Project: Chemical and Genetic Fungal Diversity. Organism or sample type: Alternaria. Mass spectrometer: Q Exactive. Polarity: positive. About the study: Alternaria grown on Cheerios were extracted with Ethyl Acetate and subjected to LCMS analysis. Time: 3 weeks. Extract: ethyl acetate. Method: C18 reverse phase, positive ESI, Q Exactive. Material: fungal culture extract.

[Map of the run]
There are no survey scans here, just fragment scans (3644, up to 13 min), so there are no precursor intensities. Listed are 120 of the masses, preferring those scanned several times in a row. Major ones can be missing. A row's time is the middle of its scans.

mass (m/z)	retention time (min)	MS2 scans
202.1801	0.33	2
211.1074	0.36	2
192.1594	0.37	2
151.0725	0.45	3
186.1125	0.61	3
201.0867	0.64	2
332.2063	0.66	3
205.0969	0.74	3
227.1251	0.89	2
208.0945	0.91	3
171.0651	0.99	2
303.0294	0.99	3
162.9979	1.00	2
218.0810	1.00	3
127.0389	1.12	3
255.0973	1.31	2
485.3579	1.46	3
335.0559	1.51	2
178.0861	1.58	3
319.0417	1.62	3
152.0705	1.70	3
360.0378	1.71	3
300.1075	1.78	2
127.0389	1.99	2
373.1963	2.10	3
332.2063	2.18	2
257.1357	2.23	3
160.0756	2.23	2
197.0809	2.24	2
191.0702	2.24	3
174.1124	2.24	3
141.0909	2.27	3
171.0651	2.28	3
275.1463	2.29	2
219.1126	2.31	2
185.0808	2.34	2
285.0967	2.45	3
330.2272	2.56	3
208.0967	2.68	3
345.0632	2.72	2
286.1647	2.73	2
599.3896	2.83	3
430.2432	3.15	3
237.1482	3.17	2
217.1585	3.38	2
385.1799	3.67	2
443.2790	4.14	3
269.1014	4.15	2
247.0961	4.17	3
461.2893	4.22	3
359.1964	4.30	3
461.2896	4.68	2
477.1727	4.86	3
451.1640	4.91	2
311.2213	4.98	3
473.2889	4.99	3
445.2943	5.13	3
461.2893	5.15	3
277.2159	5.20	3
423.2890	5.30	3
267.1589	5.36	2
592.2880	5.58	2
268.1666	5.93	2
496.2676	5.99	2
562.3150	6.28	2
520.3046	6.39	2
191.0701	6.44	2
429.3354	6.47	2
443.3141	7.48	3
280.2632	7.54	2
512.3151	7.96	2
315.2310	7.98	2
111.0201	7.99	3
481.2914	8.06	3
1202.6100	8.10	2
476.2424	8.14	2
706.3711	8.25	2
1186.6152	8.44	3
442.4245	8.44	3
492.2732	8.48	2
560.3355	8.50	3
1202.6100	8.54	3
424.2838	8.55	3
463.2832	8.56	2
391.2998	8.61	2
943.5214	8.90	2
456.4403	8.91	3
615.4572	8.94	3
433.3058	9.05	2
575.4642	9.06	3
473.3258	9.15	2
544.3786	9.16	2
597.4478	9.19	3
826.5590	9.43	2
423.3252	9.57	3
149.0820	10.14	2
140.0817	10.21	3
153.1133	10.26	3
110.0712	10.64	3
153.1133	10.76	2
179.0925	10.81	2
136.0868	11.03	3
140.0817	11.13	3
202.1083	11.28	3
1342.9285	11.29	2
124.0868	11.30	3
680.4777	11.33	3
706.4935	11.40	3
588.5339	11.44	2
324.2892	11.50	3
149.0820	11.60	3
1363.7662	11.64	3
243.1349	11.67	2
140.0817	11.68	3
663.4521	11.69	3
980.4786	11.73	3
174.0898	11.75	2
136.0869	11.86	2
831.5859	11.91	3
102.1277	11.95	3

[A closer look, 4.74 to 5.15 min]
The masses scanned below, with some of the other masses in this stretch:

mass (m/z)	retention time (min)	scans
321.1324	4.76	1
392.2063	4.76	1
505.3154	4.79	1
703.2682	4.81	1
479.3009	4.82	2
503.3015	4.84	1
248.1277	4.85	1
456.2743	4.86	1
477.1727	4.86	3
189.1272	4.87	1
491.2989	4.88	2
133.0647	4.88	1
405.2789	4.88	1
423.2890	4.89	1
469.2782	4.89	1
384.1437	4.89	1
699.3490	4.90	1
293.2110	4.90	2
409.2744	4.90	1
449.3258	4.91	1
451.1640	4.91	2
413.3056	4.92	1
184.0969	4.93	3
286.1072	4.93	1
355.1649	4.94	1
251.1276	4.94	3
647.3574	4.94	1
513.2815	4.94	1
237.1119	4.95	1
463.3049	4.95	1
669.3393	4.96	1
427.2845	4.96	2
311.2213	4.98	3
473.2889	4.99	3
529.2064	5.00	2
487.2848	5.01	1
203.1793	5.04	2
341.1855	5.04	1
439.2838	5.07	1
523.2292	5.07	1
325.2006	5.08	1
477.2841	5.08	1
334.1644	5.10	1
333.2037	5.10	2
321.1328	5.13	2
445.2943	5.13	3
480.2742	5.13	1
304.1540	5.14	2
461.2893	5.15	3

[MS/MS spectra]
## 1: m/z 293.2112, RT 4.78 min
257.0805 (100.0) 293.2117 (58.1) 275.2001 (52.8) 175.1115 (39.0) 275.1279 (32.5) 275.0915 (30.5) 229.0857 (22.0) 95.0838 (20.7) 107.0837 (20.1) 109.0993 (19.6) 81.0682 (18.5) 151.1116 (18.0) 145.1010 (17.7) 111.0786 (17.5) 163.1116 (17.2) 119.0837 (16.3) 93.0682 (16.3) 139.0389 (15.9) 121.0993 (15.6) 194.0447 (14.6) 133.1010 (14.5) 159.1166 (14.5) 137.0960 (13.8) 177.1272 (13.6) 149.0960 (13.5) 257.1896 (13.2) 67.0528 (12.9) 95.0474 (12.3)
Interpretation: Ion formula C18H29O3+; adduct and structure open. This scan alone may not settle the call. Some main peaks are unassigned, so the spectrum may be mixed.

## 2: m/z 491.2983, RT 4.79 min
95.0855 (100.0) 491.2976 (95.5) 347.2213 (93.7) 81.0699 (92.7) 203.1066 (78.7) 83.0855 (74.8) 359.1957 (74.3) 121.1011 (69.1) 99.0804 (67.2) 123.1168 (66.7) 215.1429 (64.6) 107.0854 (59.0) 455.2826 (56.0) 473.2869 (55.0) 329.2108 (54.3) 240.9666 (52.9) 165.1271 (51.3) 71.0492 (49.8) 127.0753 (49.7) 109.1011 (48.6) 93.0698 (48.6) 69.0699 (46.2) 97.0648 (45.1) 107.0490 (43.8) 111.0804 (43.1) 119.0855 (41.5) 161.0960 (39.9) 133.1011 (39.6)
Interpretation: Tentative composition C28H43O7+. This scan alone may not settle the call.
Annotated peaks:
- 69.0699 C5H9+
- 71.0492 C4H7O+
- 81.0699 C6H9+
- 83.0855 C6H11+
- 93.0698 C7H9+
- 95.0855 C7H11+
- 97.0648 C6H9O+
- 99.0804 C6H11O+
- 107.0490 C7H7O+
- 107.0854 C8H11+
- 109.1011 C8H13+
- 111.0804 C7H11O+
- 119.0855 C9H11+
- 123.1168 C9H15+
- 127.0753 C7H11O2+
- 133.1011 C10H13+
- 161.0960 C11H13O+
- 165.1271 C11H17O+
- 203.1066 C13H15O2+
- 215.1429 C15H19O+
- 329.2108 C21H29O3+
- 347.2213 C21H31O4+
- 491.2976 C28H43O7+ precursor

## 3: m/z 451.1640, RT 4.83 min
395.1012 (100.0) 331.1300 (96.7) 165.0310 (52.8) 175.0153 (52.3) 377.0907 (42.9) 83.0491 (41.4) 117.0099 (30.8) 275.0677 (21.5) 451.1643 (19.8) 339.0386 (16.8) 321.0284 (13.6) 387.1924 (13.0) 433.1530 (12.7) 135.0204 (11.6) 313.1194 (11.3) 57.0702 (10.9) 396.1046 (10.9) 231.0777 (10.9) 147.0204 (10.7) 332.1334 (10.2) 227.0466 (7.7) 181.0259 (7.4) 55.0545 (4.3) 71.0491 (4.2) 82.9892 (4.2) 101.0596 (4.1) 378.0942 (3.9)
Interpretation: Tentative composition C19H33O8P2+.
Annotated peaks:
- 55.0545 C4H7+
- 57.0702 C4H9+
- 71.0491 C4H7O+
- 82.9892 H4O3P+
- 83.0491 C5H7O+
- 101.0596 C5H9O2+
- 135.0204 C4H8O3P+
- 147.0204 C5H8O3P+
- 165.0310 C5H10O4P+
- 175.0153 C6H8O4P+
- 181.0259 C5H10O5P+
- 227.0466 C10H12O4P+
- 231.0777 C10H16O4P+
- 313.1194 C15H22O5P+
- 321.0284 C11H15O7P2+
- 339.0386 C11H17O8P2+
- 377.0907 C15H23O7P2+ loss of C4H10O
- 395.1012 C15H25O8P2+ loss of C4H8
- 433.1530 C19H31O7P2+ loss of H2O
- 451.1643 C19H33O8P2+ precursor

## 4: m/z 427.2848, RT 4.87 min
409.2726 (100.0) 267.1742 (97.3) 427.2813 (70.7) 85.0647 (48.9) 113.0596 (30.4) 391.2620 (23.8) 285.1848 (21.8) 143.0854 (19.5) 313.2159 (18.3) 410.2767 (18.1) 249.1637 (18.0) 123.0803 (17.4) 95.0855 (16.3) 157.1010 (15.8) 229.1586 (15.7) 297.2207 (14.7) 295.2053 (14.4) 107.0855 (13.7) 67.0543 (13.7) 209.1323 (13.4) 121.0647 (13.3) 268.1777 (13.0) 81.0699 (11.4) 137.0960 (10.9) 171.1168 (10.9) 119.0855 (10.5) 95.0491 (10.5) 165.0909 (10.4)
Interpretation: Ion formula C27H39O4+; adduct and structure open. Likely class: Steroids and steroid derivatives.
Annotated peaks:
- 67.0543 C5H7+
- 81.0699 C6H9+
- 85.0647 C5H9O+
- 95.0491 C6H7O+
- 95.0855 C7H11+
- 107.0855 C8H11+
- 113.0596 C6H9O2+
- 119.0855 C9H11+
- 121.0647 C8H9O+
- 123.0803 C8H11O+
- 137.0960 C9H13O+
- 143.0854 C11H11+
- 157.1010 C12H13+
- 165.0909 C10H13O2+
- 171.1168 C13H15+
- 209.1323 C16H17+
- 229.1586 C16H21O+
- 249.1637 C19H21+
- 267.1742 C19H23O+
- 285.1848 C19H25O2+
- 295.2053 C21H27O+
- 297.2207 C21H29O+
- 313.2159 C21H29O2+
- 391.2620 C27H35O2+ loss of 2 H2O
- 409.2726 C27H37O3+ loss of H2O
- 427.2813 C27H39O4+ precursor

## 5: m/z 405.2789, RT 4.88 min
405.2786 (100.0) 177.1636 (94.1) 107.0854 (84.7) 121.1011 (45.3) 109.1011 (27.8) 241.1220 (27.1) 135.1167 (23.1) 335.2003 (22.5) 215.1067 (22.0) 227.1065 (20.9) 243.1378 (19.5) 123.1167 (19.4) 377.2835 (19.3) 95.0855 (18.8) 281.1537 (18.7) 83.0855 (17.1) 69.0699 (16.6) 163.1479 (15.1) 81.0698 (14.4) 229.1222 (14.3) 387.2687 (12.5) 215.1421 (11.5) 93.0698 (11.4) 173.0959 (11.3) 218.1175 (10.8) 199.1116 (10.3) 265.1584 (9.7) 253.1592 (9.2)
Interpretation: Level 4: C28H37O2+.
Annotated peaks:
- 69.0699 C5H9+
- 81.0698 C6H9+
- 83.0855 C6H11+
- 93.0698 C7H9+
- 95.0855 C7H11+
- 107.0854 C8H11+
- 109.1011 C8H13+
- 123.1167 C9H15+
- 135.1167 C10H15+
- 163.1479 C12H19+
- 173.0959 C12H13O+
- 177.1636 C13H21+
- 199.1116 C14H15O+
- 215.1067 C14H15O2+
- 215.1421 C15H19O+
- 227.1065 C15H15O2+
- 229.1222 C15H17O2+
- 241.1220 C16H17O2+
- 243.1378 C16H19O2+
- 253.1592 C18H21O+
- 265.1584 C19H21O+
- 281.1537 C19H21O2+
- 335.2003 C23H27O2+ loss of C5H10
- 377.2835 C27H37O+ loss of CO
- 387.2687 C28H35O+ loss of H2O
- 405.2786 C28H37O2+ precursor

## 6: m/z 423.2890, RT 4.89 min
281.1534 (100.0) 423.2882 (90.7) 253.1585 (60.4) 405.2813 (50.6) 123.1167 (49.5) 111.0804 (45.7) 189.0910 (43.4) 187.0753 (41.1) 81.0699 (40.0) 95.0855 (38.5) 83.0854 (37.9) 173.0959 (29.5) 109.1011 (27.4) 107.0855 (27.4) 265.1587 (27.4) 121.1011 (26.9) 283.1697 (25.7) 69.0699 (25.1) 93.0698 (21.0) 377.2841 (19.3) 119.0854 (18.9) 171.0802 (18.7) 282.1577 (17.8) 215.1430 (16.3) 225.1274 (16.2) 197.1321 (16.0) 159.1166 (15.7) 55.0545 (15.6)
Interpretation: Tentative composition C28H39O3+.
Annotated peaks:
- 55.0545 C4H7+
- 69.0699 C5H9+
- 81.0699 C6H9+
- 83.0854 C6H11+
- 93.0698 C7H9+
- 95.0855 C7H11+
- 107.0855 C8H11+
- 109.1011 C8H13+
- 111.0804 C7H11O+
- 119.0854 C9H11+
- 123.1167 C9H15+
- 159.1166 C12H15+
- 171.0802 C12H11O+
- 173.0959 C12H13O+
- 187.0753 C12H11O2+
- 189.0910 C12H13O2+
- 197.1321 C15H17+
- 215.1430 C15H19O+
- 225.1274 C16H17O+
- 253.1585 C18H21O+
- 265.1587 C19H21O+
- 281.1534 C19H21O2+
- 283.1697 C19H23O2+
- 377.2841 C27H37O+ loss of CH2O2
- 423.2882 C28H39O3+ precursor

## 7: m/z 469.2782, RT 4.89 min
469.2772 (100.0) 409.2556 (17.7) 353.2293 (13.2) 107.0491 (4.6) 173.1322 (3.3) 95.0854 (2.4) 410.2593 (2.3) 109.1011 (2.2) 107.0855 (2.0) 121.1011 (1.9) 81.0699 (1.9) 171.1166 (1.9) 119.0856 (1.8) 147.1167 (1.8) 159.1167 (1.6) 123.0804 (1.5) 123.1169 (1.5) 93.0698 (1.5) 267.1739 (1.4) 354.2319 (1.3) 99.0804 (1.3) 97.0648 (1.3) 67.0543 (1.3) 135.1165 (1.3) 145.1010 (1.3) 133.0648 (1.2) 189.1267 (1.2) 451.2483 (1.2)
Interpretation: Tentative composition C23H42NaO8+.
Annotated peaks:
- 67.0543 C5H7+
- 81.0699 C6H9+
- 93.0698 C7H9+
- 95.0854 C7H11+
- 97.0648 C6H9O+
- 99.0804 C6H11O+
- 107.0491 C7H7O+
- 107.0855 C8H11+
- 109.1011 C8H13+
- 119.0856 C9H11+
- 123.0804 C8H11O+
- 123.1169 C9H15+
- 133.0648 C9H9O+
- 135.1165 C10H15+
- 145.1010 C11H13+
- 147.1167 C11H15+
- 159.1167 C12H15+
- 171.1166 C13H15+
- 173.1322 C13H17+
- 189.1267 C13H17O+
- 353.2293 C18H34NaO5+
- 409.2556 C21H38NaO6+ loss of C2H4O2
- 469.2772 C23H42NaO8+ precursor

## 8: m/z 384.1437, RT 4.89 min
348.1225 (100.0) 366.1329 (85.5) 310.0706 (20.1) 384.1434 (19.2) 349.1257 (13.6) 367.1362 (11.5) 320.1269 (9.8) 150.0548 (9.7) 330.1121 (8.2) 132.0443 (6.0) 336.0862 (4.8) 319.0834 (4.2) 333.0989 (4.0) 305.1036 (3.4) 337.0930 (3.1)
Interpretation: Likely formula C21H21NO6 ([M+H]+, ion C21H22NO6+).
Annotated peaks:
- 132.0443 C8H6NO+
- 150.0548 C8H8NO2+
- 310.0706 C17H12NO5+ loss of C4H10O
- 320.1269 C20H18NO3+ loss of CH2O2 + H2O
- 330.1121 C21H16NO3+ loss of 3 H2O
- 336.0862 C19H14NO5+
- 348.1225 C21H18NO4+ loss of 2 H2O
- 366.1329 C21H20NO5+ loss of H2O
- 384.1434 C21H22NO6+ precursor

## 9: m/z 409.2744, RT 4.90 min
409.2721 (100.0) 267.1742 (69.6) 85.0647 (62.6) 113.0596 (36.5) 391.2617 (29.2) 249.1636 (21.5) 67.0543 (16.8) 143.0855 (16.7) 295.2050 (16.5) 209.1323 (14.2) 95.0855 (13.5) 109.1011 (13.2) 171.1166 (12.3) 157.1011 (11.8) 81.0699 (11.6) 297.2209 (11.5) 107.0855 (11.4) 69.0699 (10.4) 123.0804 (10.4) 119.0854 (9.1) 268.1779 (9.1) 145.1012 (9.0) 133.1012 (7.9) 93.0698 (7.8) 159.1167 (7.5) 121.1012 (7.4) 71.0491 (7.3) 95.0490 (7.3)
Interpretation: Tentative composition C27H37O3+.
Annotated peaks:
- 67.0543 C5H7+
- 69.0699 C5H9+
- 71.0491 C4H7O+
- 81.0699 C6H9+
- 85.0647 C5H9O+
- 93.0698 C7H9+
- 95.0490 C6H7O+
- 95.0855 C7H11+
- 107.0855 C8H11+
- 109.1011 C8H13+
- 113.0596 C6H9O2+
- 119.0854 C9H11+
- 123.0804 C8H11O+
- 133.1012 C10H13+
- 143.0855 C11H11+
- 145.1012 C11H13+
- 157.1011 C12H13+
- 159.1167 C12H15+
- 171.1166 C13H15+
- 209.1323 C16H17+
- 249.1636 C19H21+
- 267.1742 C19H23O+
- 295.2050 C21H27O+
- 297.2209 C21H29O+
- 391.2617 C27H35O2+ loss of H2O
- 409.2721 C27H37O3+ precursor

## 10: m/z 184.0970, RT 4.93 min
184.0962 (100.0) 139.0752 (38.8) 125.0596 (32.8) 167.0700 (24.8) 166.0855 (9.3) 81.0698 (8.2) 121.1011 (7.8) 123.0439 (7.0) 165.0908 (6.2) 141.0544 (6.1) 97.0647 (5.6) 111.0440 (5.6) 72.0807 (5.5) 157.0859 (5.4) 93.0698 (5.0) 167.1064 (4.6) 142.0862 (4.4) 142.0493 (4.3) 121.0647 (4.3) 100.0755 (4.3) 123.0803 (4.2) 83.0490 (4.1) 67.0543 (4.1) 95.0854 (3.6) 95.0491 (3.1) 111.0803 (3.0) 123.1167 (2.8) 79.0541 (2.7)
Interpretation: Ion formula C9H14NO3+; adduct and structure open.
Annotated peaks:
- 67.0543 C5H7+
- 72.0807 C4H10N+
- 79.0541 C6H7+
- 81.0698 C6H9+
- 83.0490 C5H7O+
- 93.0698 C7H9+ loss of C2H5NO3
- 95.0491 C6H7O+ loss of C3H7NO2
- 95.0854 C7H11+ loss of C2H3NO3
- 97.0647 C6H9O+ loss of C3H5NO2
- 100.0755 C5H10NO+ loss of C4H4O2
- 111.0440 C6H7O2+ loss of C3H7NO
- 111.0803 C7H11O+ loss of C2H3NO2
- 121.0647 C8H9O+ loss of CH5NO2
- 123.0439 C7H7O2+ loss of C2H7NO
- 123.0803 C8H11O+ loss of CH3NO2
- 125.0596 C7H9O2+ loss of C2H5NO
- 139.0752 C8H11O2+ loss of CH3NO
- 141.0544 C7H9O3+ loss of C2H5N
- 142.0493 C6H8NO3+ loss of C3H6
- 142.0862 C7H12NO2+ loss of C2H2O
- 157.0859 C8H13O3+ loss of HCN
- 166.0855 C9H12NO2+ loss of H2O
- 167.0700 C9H11O3+ loss of NH3
- 184.0962 C9H14NO3+ precursor

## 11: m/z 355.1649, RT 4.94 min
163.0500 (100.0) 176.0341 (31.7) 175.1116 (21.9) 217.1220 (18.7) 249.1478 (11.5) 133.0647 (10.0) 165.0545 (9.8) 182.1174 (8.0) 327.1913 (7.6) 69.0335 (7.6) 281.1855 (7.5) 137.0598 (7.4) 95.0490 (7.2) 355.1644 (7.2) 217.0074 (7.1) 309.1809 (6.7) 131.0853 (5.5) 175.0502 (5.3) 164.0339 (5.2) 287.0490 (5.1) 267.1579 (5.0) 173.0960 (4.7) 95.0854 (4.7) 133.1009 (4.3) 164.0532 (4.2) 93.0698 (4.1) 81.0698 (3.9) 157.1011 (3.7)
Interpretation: Candidate ion formulas, none certain: C20H23N2O4+ 0.90. Top candidate: [M+H]+ of C20H22N2O4. Under C20H23N2O4+: assigned product ions: 217.1220 C14H17O2+, 182.1174 C10H16NO2+, 176.0341 C9H6NO3+, 175.1116 C12H15O+, 175.0502 C9H7N2O2+, 173.0960 C12H13O+, 164.0339 C8H6NO3+, 163.0500 C8H7N2O2+, 137.0598 C8H9O2+, 133.1009 C10H13+, 133.0647 C9H9O+, 131.0853 C10H11+, 95.0854 C7H11+, 95.0490 C6H7O+, 93.0698 C7H9+, 69.0335 C4H5O+.

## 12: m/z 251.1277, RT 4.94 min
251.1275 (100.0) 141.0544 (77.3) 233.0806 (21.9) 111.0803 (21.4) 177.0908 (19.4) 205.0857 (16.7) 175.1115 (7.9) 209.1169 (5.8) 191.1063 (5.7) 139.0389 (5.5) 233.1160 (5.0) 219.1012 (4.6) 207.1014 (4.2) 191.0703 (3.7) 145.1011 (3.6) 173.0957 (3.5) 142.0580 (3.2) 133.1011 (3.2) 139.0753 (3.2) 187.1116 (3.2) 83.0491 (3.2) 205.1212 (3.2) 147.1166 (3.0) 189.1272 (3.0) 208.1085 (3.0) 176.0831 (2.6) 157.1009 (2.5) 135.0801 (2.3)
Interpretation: Ion formula C14H19O4+; adduct and structure open.
Annotated peaks:
- 83.0491 C5H7O+
- 111.0803 C7H11O+
- 133.1011 C10H13+
- 139.0389 C7H7O3+
- 139.0753 C8H11O2+
- 141.0544 C7H9O3+
- 145.1011 C11H13+
- 173.0957 C12H13O+ loss of C2H6O3
- 175.1115 C12H15O+ loss of C2H4O3
- 177.0908 C11H13O2+ loss of C3H6O2
- 187.1116 C13H15O+ loss of CH2O2 + H2O
- 191.0703 C11H11O3+ loss of C3H8O
- 191.1063 C12H15O2+ loss of C2H4O2
- 205.0857 C12H13O3+ loss of C2H6O
- 205.1212 C13H17O2+ loss of CH2O2
- 207.1014 C12H15O3+ loss of C2H4O
- 209.1169 C12H17O3+ loss of C2H2O
- 219.1012 C13H15O3+ loss of CH4O
- 233.1160 C14H17O3+ loss of H2O
- 251.1275 C14H19O4+ precursor

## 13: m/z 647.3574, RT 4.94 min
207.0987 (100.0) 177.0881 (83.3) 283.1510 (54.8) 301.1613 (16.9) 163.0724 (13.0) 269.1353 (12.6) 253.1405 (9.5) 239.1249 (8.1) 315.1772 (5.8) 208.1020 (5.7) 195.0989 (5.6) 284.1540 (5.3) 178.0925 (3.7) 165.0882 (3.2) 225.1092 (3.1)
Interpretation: Tentative composition C24H47N12O9+.
Chance of each structure for C24H46N12O9 [M+H]+:
- COCN(COC)c1nc(NCOCNc2nc(N(COC)COC)nc(N(COC)COC)n2)nc(N(COC)COC)n1: 33%
- something else: 67%
Annotated peaks:
- 163.0724 C6H7N6+
- 177.0881 C7H9N6+
- 195.0989 C7H11N6O+
- 207.0987 C8H11N6O+
- 239.1249 C9H15N6O2+
- 253.1405 C10H17N6O2+
- 269.1353 C10H17N6O3+
- 283.1510 C11H19N6O3+
- 301.1613 C11H21N6O4+
- 315.1772 C12H23N6O4+

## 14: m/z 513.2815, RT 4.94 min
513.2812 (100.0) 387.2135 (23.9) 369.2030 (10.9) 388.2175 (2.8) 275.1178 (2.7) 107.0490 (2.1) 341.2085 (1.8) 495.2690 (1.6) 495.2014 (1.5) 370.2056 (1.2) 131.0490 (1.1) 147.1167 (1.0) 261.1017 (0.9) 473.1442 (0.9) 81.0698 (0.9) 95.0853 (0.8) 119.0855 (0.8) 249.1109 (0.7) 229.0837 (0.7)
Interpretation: Likely formula C28H42O7 ([M+Na]+, ion C28H42NaO7+).
Annotated peaks:
- 107.0490 C7H7O+
- 131.0490 C9H7O+
- 147.1167 C11H15+
- 341.2085 C20H30NaO3+
- 369.2030 C21H30NaO4+
- 387.2135 C21H32NaO5+
- 513.2812 C28H42NaO7+ precursor

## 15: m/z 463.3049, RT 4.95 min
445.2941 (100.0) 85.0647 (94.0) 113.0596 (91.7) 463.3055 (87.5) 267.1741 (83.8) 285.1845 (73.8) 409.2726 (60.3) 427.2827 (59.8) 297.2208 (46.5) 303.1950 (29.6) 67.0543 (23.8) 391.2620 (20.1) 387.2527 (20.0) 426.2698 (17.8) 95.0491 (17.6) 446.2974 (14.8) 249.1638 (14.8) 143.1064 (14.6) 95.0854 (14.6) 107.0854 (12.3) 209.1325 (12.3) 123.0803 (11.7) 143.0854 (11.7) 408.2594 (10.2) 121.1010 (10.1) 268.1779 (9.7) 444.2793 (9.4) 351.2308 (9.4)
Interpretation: Ion formula C27H43O6+; adduct and structure open. Likely class: Steroids and steroid derivatives.
Annotated peaks:
- 67.0543 C5H7+
- 85.0647 C5H9O+
- 95.0491 C6H7O+
- 95.0854 C7H11+
- 107.0854 C8H11+
- 113.0596 C6H9O2+
- 123.0803 C8H11O+
- 143.0854 C11H11+
- 143.1064 C8H15O2+
- 209.1325 C16H17+
- 249.1638 C19H21+
- 285.1845 C19H25O2+
- 297.2208 C21H29O+
- 303.1950 C19H27O3+
- 351.2308 C24H31O2+
- 387.2527 C24H35O4+ loss of C3H8O2
- 391.2620 C27H35O2+
- 409.2726 C27H37O3+ loss of 3 H2O
- 427.2827 C27H39O4+ loss of 2 H2O
- 445.2941 C27H41O5+ loss of H2O
- 463.3055 C27H43O6+ precursor

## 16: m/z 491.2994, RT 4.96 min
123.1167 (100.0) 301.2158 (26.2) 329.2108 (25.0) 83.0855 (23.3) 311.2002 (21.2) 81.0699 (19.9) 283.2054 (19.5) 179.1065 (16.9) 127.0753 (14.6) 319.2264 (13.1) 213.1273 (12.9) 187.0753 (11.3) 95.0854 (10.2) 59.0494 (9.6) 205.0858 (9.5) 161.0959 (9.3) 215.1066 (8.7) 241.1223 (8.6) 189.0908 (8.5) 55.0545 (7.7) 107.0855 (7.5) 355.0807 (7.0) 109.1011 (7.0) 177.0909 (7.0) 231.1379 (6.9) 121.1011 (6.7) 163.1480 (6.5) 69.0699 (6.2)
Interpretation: Elutes with scan 14, and the two masses fit one molecule, C28H42O7, as [M+Na]+ there and [M+H]+ here. That would make the ion C28H43O7+.
Annotated peaks:
- 55.0545 C4H7+
- 59.0494 C3H7O+
- 69.0699 C5H9+
- 81.0699 C6H9+
- 83.0855 C6H11+
- 95.0854 C7H11+
- 107.0855 C8H11+
- 109.1011 C8H13+
- 123.1167 C9H15+
- 127.0753 C7H11O2+
- 161.0959 C11H13O+
- 163.1480 C12H19+
- 177.0909 C11H13O2+
- 179.1065 C11H15O2+
- 187.0753 C12H11O2+
- 189.0908 C12H13O2+
- 205.0858 C12H13O3+
- 213.1273 C15H17O+
- 215.1066 C14H15O2+
- 231.1379 C15H19O2+
- 241.1223 C16H17O2+
- 283.2054 C20H27O+
- 301.2158 C20H29O2+
- 311.2002 C21H27O2+
- 319.2264 C20H31O3+
- 329.2108 C21H29O3+

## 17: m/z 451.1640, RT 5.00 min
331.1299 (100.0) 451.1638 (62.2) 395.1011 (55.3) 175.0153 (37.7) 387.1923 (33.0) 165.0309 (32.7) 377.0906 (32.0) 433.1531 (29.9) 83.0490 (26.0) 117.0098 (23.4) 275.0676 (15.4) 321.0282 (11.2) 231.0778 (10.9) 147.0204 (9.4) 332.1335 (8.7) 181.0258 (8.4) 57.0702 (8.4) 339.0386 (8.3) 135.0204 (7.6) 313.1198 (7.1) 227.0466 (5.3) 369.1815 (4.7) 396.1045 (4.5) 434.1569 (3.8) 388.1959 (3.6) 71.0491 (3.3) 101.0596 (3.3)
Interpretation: Tentative composition C19H33O8P2+.
Annotated peaks:
- 57.0702 C4H9+
- 83.0490 C5H7O+
- 135.0204 C4H8O3P+
- 147.0204 C5H8O3P+
- 165.0309 C5H10O4P+
- 175.0153 C6H8O4P+
- 181.0258 C5H10O5P+
- 227.0466 C10H12O4P+
- 231.0778 C10H16O4P+
- 313.1198 C15H22O5P+
- 321.0282 C11H15O7P2+
- 339.0386 C11H17O8P2+
- 369.1815 C19H30O5P+ loss of H3O3P
- 377.0906 C15H23O7P2+ loss of C4H10O
- 395.1011 C15H25O8P2+ loss of C4H8
- 433.1531 C19H31O7P2+ loss of H2O
- 451.1638 C19H33O8P2+ precursor

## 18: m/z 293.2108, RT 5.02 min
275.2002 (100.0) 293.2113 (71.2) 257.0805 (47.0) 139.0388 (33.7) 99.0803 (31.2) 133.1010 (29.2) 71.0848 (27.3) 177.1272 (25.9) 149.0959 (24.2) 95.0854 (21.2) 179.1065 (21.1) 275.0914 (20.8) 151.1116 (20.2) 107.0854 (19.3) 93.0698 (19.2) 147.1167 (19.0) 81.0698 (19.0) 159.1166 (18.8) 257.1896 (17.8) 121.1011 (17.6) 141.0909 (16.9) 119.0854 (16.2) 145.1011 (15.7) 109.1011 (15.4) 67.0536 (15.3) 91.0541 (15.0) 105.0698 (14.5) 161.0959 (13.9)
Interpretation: Tentatively the lipid FA 18:4;O (C18H28O3, [M+H]+).
Annotated peaks:
- 67.0536 C5H7+
- 71.0848 C5H11+
- 81.0698 C6H9+
- 91.0541 C7H7+
- 93.0698 C7H9+
- 95.0854 C7H11+
- 99.0803 C6H11O+
- 105.0698 C8H9+
- 107.0854 C8H11+
- 109.1011 C8H13+
- 119.0854 C9H11+
- 133.1010 C10H13+
- 139.0388 C7H7O3+
- 141.0909 C8H13O2+
- 145.1011 C11H13+
- 147.1167 C11H15+
- 149.0959 C10H13O+
- 151.1116 C10H15O+
- 159.1166 C12H15+
- 161.0959 C11H13O+
- 177.1272 C12H17O+
- 179.1065 C11H15O2+
- 257.1896 C18H25O+ loss of 2 H2O
- 275.2002 C18H27O2+ loss of H2O
- 293.2113 C18H29O3+ precursor

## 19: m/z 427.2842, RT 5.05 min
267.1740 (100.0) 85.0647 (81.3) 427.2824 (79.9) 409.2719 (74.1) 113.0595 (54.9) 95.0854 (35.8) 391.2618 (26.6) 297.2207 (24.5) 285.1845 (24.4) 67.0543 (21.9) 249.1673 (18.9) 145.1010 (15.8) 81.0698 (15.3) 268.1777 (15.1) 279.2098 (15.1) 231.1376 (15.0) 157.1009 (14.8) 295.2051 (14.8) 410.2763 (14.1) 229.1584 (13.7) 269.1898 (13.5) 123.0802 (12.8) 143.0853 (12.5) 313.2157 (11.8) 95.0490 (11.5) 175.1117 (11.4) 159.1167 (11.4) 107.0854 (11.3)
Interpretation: Ion formula C27H39O4+; adduct and structure open.
Annotated peaks:
- 67.0543 C5H7+
- 81.0698 C6H9+
- 85.0647 C5H9O+
- 95.0490 C6H7O+
- 95.0854 C7H11+
- 107.0854 C8H11+
- 113.0595 C6H9O2+
- 123.0802 C8H11O+
- 143.0853 C11H11+
- 145.1010 C11H13+
- 157.1009 C12H13+
- 159.1167 C12H15+
- 175.1117 C12H15O+
- 229.1584 C16H21O+
- 231.1376 C15H19O2+
- 267.1740 C19H23O+
- 269.1898 C19H25O+
- 279.2098 C21H27+
- 285.1845 C19H25O2+
- 295.2051 C21H27O+
- 297.2207 C21H29O+
- 313.2157 C21H29O2+
- 391.2618 C27H35O2+ loss of 2 H2O
- 409.2719 C27H37O3+ loss of H2O
- 427.2824 C27H39O4+ precursor

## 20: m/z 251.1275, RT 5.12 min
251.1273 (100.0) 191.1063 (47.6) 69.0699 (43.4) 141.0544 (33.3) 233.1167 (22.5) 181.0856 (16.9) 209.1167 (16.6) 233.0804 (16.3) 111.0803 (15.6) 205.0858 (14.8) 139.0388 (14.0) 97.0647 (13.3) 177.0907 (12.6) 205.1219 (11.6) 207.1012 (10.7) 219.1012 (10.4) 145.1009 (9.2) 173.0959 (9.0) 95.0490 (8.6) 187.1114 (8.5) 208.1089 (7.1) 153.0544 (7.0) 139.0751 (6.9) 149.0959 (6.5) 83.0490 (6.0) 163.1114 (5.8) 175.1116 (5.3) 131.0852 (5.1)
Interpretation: Likely formula C14H18O4 ([M+H]+, ion C14H19O4+).
Chance of each structure:
- Phomapyrone G, COc1cc(C(C)=CC2(C)OC2C)oc(=O)c1C as [M+H]+: 8%
- COc1cc(C(C)(O)C=C(C)C(C)O)oc(=O)c1C as [M+H-H2O]+: 5%
- something else: 87%
Annotated peaks:
- 69.0699 C5H9+
- 83.0490 C5H7O+
- 95.0490 C6H7O+
- 97.0647 C6H9O+
- 111.0803 C7H11O+
- 131.0852 C10H11+
- 139.0388 C7H7O3+
- 139.0751 C8H11O2+
- 141.0544 C7H9O3+
- 145.1009 C11H13+
- 149.0959 C10H13O+
- 153.0544 C8H9O3+ loss of C6H10O
- 163.1114 C11H15O+ loss of C3H4O3
- 173.0959 C12H13O+ loss of C2H6O3
- 175.1116 C12H15O+ loss of C2H4O3
- 177.0907 C11H13O2+ loss of C3H6O2
- 181.0856 C10H13O3+ loss of C4H6O
- 187.1114 C13H15O+ loss of CH2O2 + H2O
- 191.1063 C12H15O2+ loss of C2H4O2
- 205.0858 C12H13O3+ loss of C2H6O
- 205.1219 C13H17O2+ loss of CH2O2
- 207.1012 C12H15O3+ loss of C2H4O
- 208.1089 C12H16O3+•
- 209.1167 C12H17O3+ loss of C2H2O
- 219.1012 C13H15O3+ loss of CH4O
- 233.1167 C14H17O3+ loss of H2O
- 251.1273 C14H19O4+ precursor

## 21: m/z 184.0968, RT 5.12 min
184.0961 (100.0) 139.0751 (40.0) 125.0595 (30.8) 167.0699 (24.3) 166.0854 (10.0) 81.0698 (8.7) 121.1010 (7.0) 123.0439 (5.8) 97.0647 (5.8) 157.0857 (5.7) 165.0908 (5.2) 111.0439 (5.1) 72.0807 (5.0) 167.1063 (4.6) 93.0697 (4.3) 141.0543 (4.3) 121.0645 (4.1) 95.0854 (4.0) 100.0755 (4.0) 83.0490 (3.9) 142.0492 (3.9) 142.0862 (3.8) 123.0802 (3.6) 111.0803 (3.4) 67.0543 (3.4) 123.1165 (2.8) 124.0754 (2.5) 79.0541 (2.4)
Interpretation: Ion formula C9H14NO3+; adduct and structure open.
Annotated peaks:
- 67.0543 C5H7+
- 72.0807 C4H10N+
- 79.0541 C6H7+
- 81.0698 C6H9+
- 83.0490 C5H7O+
- 93.0697 C7H9+ loss of C2H5NO3
- 95.0854 C7H11+ loss of C2H3NO3
- 97.0647 C6H9O+ loss of C3H5NO2
- 100.0755 C5H10NO+ loss of C4H4O2
- 111.0439 C6H7O2+ loss of C3H7NO
- 111.0803 C7H11O+ loss of C2H3NO2
- 121.0645 C8H9O+ loss of CH5NO2
- 123.0439 C7H7O2+ loss of C2H7NO
- 123.0802 C8H11O+ loss of CH3NO2
- 124.0754 C7H10NO+ loss of C2H4O2
- 125.0595 C7H9O2+ loss of C2H5NO
- 139.0751 C8H11O2+ loss of CH3NO
- 141.0543 C7H9O3+ loss of C2H5N
- 142.0492 C6H8NO3+ loss of C3H6
- 142.0862 C7H12NO2+ loss of C2H2O
- 157.0857 C8H13O3+ loss of HCN
- 166.0854 C9H12NO2+ loss of H2O
- 167.0699 C9H11O3+ loss of NH3
- 184.0961 C9H14NO3+ precursor

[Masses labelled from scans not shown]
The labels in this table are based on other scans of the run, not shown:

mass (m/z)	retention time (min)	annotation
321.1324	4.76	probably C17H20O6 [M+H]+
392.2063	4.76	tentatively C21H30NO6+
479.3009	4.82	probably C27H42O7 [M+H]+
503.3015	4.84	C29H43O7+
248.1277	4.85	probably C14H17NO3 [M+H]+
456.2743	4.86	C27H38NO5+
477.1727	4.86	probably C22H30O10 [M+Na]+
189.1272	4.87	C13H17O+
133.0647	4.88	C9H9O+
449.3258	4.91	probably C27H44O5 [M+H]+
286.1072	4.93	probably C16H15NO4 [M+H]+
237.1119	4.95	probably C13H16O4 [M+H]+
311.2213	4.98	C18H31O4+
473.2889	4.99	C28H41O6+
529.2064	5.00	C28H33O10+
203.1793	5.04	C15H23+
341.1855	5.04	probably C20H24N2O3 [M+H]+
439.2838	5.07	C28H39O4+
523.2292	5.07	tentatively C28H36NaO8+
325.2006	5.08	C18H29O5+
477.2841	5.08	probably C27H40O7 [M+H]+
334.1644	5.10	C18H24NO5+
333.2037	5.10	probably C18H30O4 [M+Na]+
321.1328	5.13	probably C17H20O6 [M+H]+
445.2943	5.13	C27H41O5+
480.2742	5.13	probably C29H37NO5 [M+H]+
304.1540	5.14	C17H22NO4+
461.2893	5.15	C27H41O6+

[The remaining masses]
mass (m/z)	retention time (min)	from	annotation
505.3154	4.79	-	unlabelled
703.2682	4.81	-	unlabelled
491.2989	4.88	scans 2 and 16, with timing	probably [M+H]+ of the molecule that gives 513.2815 (C28H42O7)
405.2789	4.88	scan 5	C28H37O2+
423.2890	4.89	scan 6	tentatively C28H39O3+
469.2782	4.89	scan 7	tentatively C23H42NaO8+
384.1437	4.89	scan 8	probably C21H21NO6 [M+H]+
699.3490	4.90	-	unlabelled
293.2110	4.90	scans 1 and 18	tentatively FA 18:4;O, C18H28O3 [M+H]+
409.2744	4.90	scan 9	tentatively C27H37O3+
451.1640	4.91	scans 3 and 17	tentatively C19H33O8P2+
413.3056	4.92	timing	probably [M+H-2H2O]+ of the molecule that gives 449.3258 (C27H44O5)
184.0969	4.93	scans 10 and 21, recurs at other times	C9H14NO3+ (perhaps background, or a peak's tail)
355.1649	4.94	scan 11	unlabelled
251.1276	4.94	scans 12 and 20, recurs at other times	probably C14H18O4 [M+H]+ (perhaps background, or a peak's tail)
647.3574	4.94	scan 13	tentatively C24H47N12O9+
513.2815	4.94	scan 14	probably C28H42O7 [M+Na]+
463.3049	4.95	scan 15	C27H43O6+
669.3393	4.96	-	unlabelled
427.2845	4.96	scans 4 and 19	C27H39O4+
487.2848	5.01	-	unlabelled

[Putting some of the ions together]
- At 4.91 min, 2 masses probably come from one molecule, C27H44O5: 449.3258 [M+H]+ and 413.3056 [M+H-2H2O]+.
- At 4.94 min, 2 masses probably come from one molecule, C28H42O7: 513.2815 [M+Na]+ and 491.2989 [M+H]+.